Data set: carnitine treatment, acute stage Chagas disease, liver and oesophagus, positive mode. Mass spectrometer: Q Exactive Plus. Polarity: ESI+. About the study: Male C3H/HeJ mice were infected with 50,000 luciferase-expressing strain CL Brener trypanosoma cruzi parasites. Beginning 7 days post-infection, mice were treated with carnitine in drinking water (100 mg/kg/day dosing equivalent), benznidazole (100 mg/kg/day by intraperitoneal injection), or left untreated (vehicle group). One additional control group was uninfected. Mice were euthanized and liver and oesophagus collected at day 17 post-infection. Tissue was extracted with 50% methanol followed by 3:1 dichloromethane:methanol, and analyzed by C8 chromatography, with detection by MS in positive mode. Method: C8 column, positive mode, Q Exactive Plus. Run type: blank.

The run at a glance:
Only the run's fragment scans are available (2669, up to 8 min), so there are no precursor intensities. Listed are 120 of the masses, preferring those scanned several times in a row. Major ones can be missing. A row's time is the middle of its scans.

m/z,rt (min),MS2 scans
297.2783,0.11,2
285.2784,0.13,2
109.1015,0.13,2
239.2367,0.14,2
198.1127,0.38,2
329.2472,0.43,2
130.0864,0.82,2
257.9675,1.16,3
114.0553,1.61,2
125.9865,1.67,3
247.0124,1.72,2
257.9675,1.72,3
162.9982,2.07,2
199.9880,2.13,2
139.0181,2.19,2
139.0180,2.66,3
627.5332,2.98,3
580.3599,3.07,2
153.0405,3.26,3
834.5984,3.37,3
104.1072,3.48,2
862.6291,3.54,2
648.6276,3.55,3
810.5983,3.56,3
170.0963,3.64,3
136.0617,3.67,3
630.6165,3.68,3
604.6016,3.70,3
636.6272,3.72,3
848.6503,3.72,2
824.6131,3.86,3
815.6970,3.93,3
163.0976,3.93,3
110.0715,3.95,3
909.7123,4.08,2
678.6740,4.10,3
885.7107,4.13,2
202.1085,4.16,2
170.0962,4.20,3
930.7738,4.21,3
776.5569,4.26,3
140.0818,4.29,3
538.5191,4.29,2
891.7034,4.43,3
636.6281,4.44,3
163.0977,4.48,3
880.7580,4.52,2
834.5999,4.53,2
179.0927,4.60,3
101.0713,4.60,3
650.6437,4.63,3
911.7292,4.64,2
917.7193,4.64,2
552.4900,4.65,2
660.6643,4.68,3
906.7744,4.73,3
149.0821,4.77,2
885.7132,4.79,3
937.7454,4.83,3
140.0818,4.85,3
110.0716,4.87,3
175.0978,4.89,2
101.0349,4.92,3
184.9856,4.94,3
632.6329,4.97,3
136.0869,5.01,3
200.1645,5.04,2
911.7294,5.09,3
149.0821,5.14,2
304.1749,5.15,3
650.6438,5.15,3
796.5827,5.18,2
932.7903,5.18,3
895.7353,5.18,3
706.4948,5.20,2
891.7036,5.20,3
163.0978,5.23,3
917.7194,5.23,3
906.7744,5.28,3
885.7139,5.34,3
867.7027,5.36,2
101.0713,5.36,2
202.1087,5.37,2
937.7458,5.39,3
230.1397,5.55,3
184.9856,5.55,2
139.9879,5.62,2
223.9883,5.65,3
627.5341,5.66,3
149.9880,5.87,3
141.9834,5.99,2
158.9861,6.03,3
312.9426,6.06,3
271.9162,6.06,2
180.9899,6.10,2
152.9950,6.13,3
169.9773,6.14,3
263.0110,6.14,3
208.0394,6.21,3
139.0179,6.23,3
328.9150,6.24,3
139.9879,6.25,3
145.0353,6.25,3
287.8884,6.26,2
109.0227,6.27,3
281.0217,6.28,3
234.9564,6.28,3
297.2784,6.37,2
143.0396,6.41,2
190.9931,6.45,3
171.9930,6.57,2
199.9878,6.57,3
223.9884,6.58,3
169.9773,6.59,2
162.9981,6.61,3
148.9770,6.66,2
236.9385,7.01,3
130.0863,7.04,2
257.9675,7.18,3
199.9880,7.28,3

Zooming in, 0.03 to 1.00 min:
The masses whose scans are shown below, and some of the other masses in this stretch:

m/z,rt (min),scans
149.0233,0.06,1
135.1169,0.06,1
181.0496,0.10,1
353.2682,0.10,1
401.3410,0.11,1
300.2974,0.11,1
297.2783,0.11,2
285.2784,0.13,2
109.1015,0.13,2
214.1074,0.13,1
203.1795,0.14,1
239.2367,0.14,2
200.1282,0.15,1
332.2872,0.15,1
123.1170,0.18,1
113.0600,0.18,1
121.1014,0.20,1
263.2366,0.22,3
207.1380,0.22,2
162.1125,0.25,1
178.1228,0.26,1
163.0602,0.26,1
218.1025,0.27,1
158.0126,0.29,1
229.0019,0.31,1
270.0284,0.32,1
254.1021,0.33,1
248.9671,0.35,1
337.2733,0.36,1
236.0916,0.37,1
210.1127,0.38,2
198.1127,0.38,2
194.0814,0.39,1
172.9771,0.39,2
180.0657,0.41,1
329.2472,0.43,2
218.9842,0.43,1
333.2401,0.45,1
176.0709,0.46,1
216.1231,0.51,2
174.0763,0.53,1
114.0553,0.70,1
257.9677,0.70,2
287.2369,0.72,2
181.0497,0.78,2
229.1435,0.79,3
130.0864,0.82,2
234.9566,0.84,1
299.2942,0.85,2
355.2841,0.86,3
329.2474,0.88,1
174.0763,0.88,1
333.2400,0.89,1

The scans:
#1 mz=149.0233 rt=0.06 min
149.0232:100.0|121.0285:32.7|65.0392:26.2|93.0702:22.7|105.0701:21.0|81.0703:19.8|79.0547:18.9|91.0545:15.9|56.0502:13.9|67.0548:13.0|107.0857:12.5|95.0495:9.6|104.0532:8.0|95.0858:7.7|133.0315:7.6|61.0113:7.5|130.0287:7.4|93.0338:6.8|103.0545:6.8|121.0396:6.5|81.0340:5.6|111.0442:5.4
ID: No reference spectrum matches. Formula: undetermined. Losses from the precursor: CO to 121.0285. Small ions: 93.0338 C6H5O+, 81.0340 C5H5O+, 65.0392 C5H5+.

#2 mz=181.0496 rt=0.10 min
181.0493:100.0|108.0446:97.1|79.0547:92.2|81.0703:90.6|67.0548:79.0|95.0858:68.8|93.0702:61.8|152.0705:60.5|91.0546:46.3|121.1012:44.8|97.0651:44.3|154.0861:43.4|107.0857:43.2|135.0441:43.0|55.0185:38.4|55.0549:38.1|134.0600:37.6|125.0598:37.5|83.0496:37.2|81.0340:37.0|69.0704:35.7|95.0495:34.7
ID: Best ion formula, uncertain: C9H9O4+. The call may need more than this one scan. (p = 0.65).
Annotated peaks:
55.0185 C3H3O+
67.0548 C5H7+
79.0547 C6H7+
81.0340 C5H5O+
81.0703 C6H9+ (C3O4 lost)
83.0496 C5H7O+ (C4H2O3 lost)
91.0546 C7H7+ (C2H2O4 lost)
93.0702 C7H9+ (C2O4 lost)
95.0495 C6H7O+ (C3H2O3 lost)
97.0651 C6H9O+ (C3O3 lost)
125.0598 C7H9O2+ (C2O2 lost)
135.0441 C8H7O2+ (CH2O2 lost)
181.0493 C9H9O4+ (precursor)

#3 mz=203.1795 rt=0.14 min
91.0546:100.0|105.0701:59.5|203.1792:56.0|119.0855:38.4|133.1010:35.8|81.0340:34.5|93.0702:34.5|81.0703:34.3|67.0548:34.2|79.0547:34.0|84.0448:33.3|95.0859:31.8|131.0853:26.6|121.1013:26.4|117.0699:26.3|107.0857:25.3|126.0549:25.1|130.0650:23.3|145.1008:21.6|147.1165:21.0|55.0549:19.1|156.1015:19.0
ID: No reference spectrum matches. Formula: undetermined. Losses from the precursor: C4H8 to 147.1165. Small ions: 147.1165 C11H15+, 145.1008 C11H13+, 133.1010 C10H13+, 131.0853 C10H11+, 121.1013 C9H13+, 119.0855 C9H11+, 117.0699 C9H9+, 107.0857 C8H11+, 105.0701 C8H9+, 95.0859 C7H11+, 93.0702 C7H9+, 91.0546 C7H7+, 81.0703 C6H9+, 79.0547 C6H7+, 67.0548 C5H7+, 55.0549 C4H7+. Commonly read as 91.0546 (benzyl or tropylium), though other structures fit.

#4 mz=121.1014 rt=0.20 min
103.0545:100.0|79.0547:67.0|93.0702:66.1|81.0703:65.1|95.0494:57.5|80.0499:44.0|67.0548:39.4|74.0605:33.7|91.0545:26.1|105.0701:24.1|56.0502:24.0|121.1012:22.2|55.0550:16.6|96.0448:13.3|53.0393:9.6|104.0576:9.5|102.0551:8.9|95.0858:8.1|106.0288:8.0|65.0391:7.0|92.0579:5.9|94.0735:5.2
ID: The ion is C9H13+. (p = 1.00).
Annotated peaks:
53.0393 C4H5+ (C5H8 lost)
55.0550 C4H7+ (C5H6 lost)
65.0391 C5H5+ (C4H8 lost)
67.0548 C5H7+ (C4H6 lost)
79.0547 C6H7+ (C3H6 lost)
81.0703 C6H9+ (C3H4 lost)
91.0545 C7H7+ (C2H6 lost)
93.0702 C7H9+ (C2H4 lost)
95.0858 C7H11+ (C2H2 lost)
105.0701 C8H9+ (CH4 lost)
121.1012 C9H13+ (precursor)

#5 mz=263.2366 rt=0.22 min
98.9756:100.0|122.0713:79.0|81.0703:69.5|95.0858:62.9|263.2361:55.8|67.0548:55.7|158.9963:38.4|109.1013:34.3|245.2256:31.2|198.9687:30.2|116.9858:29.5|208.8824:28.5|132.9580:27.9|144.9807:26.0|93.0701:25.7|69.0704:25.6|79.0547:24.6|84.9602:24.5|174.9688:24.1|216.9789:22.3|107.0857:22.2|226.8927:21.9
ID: The ion is C18H31O+.

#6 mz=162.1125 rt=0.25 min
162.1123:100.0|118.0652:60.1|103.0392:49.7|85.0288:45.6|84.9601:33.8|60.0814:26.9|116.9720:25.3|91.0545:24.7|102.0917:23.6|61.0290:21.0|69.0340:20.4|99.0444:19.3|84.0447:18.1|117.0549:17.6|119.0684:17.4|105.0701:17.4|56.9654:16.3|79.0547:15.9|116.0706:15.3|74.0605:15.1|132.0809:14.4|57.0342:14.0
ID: Best ion formula, uncertain: C7H16NO3+. (p = 0.82).
Annotated peaks:
57.0342 C3H5O+
60.0814 C3H10N+
61.0290 C2H5O2+
69.0340 C4H5O+
74.0605 C3H8NO+ (C4H8O2 lost)
79.0547 C6H7+
84.0447 C4H6NO+
85.0288 C4H5O2+
91.0545 C7H7+
99.0444 C5H7O2+
102.0917 C5H12NO+ (C2H4O2 lost)
103.0392 C4H7O3+ (C3H9N lost)
116.0706 C5H10NO2+ (C2H6O lost)
117.0549 C5H9O3+ (C2H7N lost)
162.1123 C7H16NO3+ (precursor)

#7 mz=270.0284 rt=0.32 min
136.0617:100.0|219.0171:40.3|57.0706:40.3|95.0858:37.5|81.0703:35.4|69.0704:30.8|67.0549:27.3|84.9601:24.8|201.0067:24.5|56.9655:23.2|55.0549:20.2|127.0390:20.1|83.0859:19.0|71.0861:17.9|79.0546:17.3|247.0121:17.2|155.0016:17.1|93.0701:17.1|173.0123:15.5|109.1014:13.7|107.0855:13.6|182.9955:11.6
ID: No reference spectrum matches. Formula: undetermined. Small ions: 93.0701 C7H9+, 79.0546 C6H7+, 69.0704 C5H9+, 67.0549 C5H7+, 57.0706 C4H9+, 55.0549 C4H7+.

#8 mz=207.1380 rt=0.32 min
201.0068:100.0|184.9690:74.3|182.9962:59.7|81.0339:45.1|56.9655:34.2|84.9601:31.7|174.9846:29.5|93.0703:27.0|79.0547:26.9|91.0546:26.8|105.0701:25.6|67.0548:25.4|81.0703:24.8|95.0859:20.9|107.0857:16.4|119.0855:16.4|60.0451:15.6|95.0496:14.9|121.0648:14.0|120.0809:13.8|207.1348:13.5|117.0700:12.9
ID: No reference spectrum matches. Formula: undetermined. Small ions: 119.0855 C9H11+, 117.0700 C9H9+, 107.0857 C8H11+, 105.0701 C8H9+, 95.0859 C7H11+, 95.0496 C6H7O+, 93.0703 C7H9+, 91.0546 C7H7+, 81.0703 C6H9+, 81.0339 C5H5O+, 79.0547 C6H7+, 67.0548 C5H7+. Commonly read as 91.0546 (benzyl or tropylium), though other structures fit.

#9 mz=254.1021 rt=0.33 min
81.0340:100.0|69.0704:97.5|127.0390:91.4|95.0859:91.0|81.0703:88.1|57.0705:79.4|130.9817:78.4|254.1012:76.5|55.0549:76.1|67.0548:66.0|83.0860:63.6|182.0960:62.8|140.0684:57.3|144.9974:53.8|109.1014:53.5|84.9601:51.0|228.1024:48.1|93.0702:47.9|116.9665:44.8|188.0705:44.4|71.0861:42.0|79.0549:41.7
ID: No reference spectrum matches. Tentative formulas, best first: C12H16NO5+, score 0.90. If right, neutral C12H15NO5, [M+H]+. If C12H16NO5+: fragment formulas: 188.0705 C11H10NO2+, 127.0390 C6H7O3+, 109.1014 C8H13+, 95.0859 C7H11+, 93.0702 C7H9+, 83.0860 C6H11+, 81.0703 C6H9+, 81.0340 C5H5O+, 79.0549 C6H7+, 71.0861 C5H11+, 69.0704 C5H9+, 67.0548 C5H7+, 57.0705 C4H9+, 55.0549 C4H7+.

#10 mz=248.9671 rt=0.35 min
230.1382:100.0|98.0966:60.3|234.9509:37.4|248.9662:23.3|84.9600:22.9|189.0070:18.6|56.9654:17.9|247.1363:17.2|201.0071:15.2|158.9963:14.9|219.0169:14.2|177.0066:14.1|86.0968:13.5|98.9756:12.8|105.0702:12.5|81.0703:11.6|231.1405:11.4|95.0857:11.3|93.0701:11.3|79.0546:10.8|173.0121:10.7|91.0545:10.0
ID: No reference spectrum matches. Formula: undetermined.

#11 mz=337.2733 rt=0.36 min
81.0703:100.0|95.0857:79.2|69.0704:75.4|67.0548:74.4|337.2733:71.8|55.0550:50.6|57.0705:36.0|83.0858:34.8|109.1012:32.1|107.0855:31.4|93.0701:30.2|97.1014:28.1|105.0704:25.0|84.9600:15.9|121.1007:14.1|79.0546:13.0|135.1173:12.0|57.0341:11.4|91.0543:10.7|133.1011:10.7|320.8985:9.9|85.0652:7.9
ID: Tentatively the lipid MG 18:2 (C21H38O4, [M+H-H2O]+). (p = 0.69).
Annotated peaks:
55.0550 C4H7+
57.0341 C3H5O+
57.0705 C4H9+
67.0548 C5H7+
69.0704 C5H9+
79.0546 C6H7+
81.0703 C6H9+
83.0858 C6H11+
85.0652 C5H9O+
91.0543 C7H7+
93.0701 C7H9+
95.0857 C7H11+
97.1014 C7H13+
105.0704 C8H9+
107.0855 C8H11+
109.1012 C8H13+
121.1007 C9H13+
133.1011 C10H13+
135.1173 C10H15+
337.2733 C21H37O3+ (precursor)

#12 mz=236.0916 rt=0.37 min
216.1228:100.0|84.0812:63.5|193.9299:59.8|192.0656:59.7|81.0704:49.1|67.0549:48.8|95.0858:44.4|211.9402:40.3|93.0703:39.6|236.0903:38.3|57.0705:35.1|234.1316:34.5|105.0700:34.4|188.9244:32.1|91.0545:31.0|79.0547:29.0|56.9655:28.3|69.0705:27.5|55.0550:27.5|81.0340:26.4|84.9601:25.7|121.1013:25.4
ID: Best ion formula, uncertain: C12H14NO4+. Another ion of the same compound would help confirm this. (p = 0.80).
Annotated peaks:
55.0550 C4H7+
57.0705 C4H9+
67.0549 C5H7+
69.0705 C5H9+
79.0547 C6H7+
81.0340 C5H5O+
81.0704 C6H9+
84.0812 C5H10N+
91.0545 C7H7+
93.0703 C7H9+
95.0858 C7H11+
105.0700 C8H9+
121.1013 C9H13+
192.0656 C10H10NO3+ (C2H4O lost)
236.0903 C12H14NO4+ (precursor)

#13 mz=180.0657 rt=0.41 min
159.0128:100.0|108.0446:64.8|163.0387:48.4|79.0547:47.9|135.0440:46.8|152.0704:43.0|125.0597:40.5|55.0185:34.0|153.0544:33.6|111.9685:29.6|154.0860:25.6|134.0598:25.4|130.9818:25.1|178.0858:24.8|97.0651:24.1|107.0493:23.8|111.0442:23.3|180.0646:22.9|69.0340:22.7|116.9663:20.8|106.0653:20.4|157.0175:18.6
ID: Best ion formula, uncertain: C9H10NO3+. This scan alone may not settle the call. (p = 0.87).
Candidates for C9H11NO4 [M+H-H2O]+, with the chance of each:
dopa, NC(Cc1ccc(O)c(O)c1)C(=O)O (0.12)
other (0.88)
Annotated peaks:
55.0185 C3H3O+
69.0340 C4H5O+
79.0547 C6H7+
97.0651 C6H9O+ (C3HNO2 lost)
106.0653 C7H8N+ (C2H2O3 lost)
107.0493 C7H7O+ (C2H3NO2 lost)
108.0446 C6H6NO+ (C3H4O2 lost)
111.0442 C6H7O2+ (C3H3NO lost)
125.0597 C7H9O2+ (C2HNO lost)
134.0598 C8H8NO+ (CH2O2 lost)
135.0440 C8H7O2+ (CH3NO lost)
152.0704 C8H10NO2+ (CO lost)
153.0544 C8H9O3+ (HCN lost)
163.0387 C9H7O3+ (NH3 lost)
180.0646 C9H10NO3+ (precursor)

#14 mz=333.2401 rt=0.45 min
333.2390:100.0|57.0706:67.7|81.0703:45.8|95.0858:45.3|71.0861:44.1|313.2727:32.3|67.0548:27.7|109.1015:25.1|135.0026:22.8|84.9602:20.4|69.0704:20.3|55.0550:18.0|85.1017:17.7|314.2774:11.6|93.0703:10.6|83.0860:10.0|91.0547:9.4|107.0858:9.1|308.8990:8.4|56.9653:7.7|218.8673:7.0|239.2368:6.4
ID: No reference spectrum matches. Tentative formulas, best first: C19H34NaO3+, score 0.11. Small ions: 109.1015 C8H13+, 107.0858 C8H11+, 95.0858 C7H11+, 93.0703 C7H9+, 91.0547 C7H7+, 85.1017 C6H13+, 83.0860 C6H11+, 81.0703 C6H9+, 71.0861 C5H11+, 69.0704 C5H9+, 67.0548 C5H7+, 57.0706 C4H9+, 55.0550 C4H7+.

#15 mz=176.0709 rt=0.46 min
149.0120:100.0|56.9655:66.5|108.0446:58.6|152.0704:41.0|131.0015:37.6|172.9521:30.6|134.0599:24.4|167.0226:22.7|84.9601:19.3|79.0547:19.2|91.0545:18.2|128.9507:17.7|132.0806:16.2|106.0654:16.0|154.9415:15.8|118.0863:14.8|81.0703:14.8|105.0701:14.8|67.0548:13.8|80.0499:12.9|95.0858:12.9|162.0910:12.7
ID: Best ion formula, uncertain: C10H10NO2+. Another ion of the same compound would help confirm this. Much of the strong signal is not assigned to this ion.

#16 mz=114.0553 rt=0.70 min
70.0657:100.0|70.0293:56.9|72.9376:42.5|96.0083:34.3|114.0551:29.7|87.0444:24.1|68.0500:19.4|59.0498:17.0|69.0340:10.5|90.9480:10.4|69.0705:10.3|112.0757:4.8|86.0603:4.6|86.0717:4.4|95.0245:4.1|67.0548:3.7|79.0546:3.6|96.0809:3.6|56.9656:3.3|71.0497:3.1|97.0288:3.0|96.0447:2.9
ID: Ion C5H8NO2+, likely [M+H]+ of C5H7NO2; structure open. (p = 0.84).
Annotated peaks:
59.0498 C3H7O+ (C2HNO lost)
68.0500 C4H6N+ (CH2O2 lost)
69.0340 C4H5O+ (CH3NO lost)
70.0293 C3H4NO+ (C2H4O lost)
70.0657 C4H8N+ (CO2 lost)
86.0603 C4H8NO+ (CO lost)
87.0444 C4H7O2+ (HCN lost)
114.0551 C5H8NO2+ (precursor)

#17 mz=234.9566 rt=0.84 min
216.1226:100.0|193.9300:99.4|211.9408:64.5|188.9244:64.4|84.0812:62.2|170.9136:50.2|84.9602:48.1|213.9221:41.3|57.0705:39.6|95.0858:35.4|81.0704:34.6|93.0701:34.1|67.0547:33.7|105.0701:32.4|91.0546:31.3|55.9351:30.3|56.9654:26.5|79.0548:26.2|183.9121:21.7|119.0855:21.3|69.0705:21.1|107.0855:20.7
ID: Likely iron adduct ion: FeC5H8N2O3Cl+. (p = 0.79)

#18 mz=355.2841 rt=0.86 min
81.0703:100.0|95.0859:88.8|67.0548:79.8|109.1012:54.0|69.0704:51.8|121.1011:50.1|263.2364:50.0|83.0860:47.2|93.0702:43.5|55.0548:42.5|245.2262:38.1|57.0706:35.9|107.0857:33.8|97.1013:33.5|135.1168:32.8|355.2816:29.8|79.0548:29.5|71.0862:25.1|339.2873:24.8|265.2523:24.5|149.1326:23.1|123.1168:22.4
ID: Ion C21H39O4+, likely [M+H]+ of C21H38O4; structure open. (p = 0.94).
Annotated peaks:
55.0548 C4H7+
57.0706 C4H9+
67.0548 C5H7+
69.0704 C5H9+
71.0862 C5H11+
79.0548 C6H7+
81.0703 C6H9+
83.0860 C6H11+
93.0702 C7H9+
95.0859 C7H11+
97.1013 C7H13+
107.0857 C8H11+
109.1012 C8H13+
121.1011 C9H13+
123.1168 C9H15+
135.1168 C10H15+
149.1326 C11H17+
245.2262 C18H29+
263.2364 C18H31O+ (C3H8O3 lost)
265.2523 C18H33O+ (C3H6O3 lost)
355.2816 C21H39O4+ (precursor)

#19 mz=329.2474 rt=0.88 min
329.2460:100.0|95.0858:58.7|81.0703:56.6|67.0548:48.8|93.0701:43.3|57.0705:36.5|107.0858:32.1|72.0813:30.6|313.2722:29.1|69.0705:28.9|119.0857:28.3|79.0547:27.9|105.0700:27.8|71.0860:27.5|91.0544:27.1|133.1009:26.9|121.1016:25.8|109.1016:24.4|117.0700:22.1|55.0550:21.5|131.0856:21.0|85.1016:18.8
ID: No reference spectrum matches. Formula: undetermined. Small ions: 133.1009 C10H13+, 131.0856 C10H11+, 121.1016 C9H13+, 119.0857 C9H11+, 117.0700 C9H9+, 109.1016 C8H13+, 107.0858 C8H11+, 105.0700 C8H9+, 95.0858 C7H11+, 93.0701 C7H9+, 91.0544 C7H7+, 85.1016 C6H13+, 81.0703 C6H9+, 79.0547 C6H7+, 72.0813 C4H10N+, 71.0860 C5H11+, 69.0705 C5H9+, 67.0548 C5H7+, 57.0705 C4H9+, 55.0550 C4H7+. Commonly read as 91.0544 (benzyl or tropylium), though other structures fit.

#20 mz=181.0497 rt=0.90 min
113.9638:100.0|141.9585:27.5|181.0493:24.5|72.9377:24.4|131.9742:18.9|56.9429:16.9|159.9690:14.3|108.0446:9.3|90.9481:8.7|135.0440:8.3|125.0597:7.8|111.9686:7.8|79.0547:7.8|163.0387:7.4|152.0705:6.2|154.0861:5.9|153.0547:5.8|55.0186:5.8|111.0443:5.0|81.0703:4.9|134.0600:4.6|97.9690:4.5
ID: Best ion formula, uncertain: C9H9O4+. The call may need more than this one scan. Much of the strong signal is not assigned to this ion.

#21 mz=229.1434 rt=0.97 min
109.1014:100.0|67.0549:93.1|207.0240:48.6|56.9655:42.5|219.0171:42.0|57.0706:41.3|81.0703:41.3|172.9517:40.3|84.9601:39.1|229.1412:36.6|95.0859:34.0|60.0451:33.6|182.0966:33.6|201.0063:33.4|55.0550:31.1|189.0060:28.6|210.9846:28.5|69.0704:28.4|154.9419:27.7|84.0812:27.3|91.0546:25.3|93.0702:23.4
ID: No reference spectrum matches. Formula: undetermined. Small ions: 109.1014 C8H13+, 95.0859 C7H11+, 93.0702 C7H9+, 84.0812 C5H10N+, 81.0703 C6H9+, 69.0704 C5H9+, 67.0549 C5H7+, 57.0706 C4H9+, 55.0550 C4H7+. Commonly read as 84.0812 (lysine or pipecolate immonium), though other structures fit.

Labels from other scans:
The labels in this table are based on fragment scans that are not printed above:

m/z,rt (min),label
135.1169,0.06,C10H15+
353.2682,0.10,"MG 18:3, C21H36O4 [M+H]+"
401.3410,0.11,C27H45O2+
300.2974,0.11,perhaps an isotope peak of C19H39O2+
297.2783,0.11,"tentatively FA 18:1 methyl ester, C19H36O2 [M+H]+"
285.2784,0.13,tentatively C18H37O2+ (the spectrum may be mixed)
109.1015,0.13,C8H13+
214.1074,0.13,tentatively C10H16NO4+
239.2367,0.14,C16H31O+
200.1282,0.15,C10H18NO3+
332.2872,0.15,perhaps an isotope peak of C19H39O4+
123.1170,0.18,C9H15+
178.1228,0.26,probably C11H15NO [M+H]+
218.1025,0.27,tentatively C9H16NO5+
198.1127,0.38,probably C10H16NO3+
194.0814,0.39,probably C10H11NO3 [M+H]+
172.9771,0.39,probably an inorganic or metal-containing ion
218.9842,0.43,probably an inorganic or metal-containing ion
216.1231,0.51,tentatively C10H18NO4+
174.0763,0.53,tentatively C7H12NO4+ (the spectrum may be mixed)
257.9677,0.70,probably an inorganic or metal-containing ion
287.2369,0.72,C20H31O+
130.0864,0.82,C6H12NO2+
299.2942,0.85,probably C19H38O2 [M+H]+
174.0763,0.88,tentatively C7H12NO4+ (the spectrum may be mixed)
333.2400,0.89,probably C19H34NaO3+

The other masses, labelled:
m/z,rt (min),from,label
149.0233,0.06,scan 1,unassigned
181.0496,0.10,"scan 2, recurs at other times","tentatively C9H9O4+ (perhaps background, or a peak's tail)"
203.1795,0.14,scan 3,unassigned
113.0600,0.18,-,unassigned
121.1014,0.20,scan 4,C9H13+
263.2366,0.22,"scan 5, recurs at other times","probably C18H31O+ (perhaps background, or a peak's tail)"
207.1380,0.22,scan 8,unassigned
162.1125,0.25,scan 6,tentatively C7H16NO3+
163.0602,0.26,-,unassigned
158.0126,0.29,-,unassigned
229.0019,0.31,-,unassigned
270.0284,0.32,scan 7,unassigned
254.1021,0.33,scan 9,unassigned
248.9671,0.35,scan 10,unassigned
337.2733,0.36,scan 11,"tentatively MG 18:2, C21H38O4 [M+H-H2O]+"
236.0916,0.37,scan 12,tentatively C12H14NO4+
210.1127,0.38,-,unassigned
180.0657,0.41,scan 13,tentatively C9H10NO3+
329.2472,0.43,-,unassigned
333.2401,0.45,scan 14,unassigned
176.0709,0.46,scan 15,tentatively C10H10NO2+ (the spectrum may be mixed)
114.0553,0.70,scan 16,probably C5H7NO2 [M+H]+
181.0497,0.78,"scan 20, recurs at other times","tentatively C9H9O4+ (the spectrum may be mixed) (perhaps background, or a peak's tail)"
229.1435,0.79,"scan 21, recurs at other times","unassigned (perhaps background, or a peak's tail)"
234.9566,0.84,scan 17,probably an iron adduct ion
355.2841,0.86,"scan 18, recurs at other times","probably C21H38O4 [M+H]+ (perhaps background, or a peak's tail)"
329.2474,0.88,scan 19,unassigned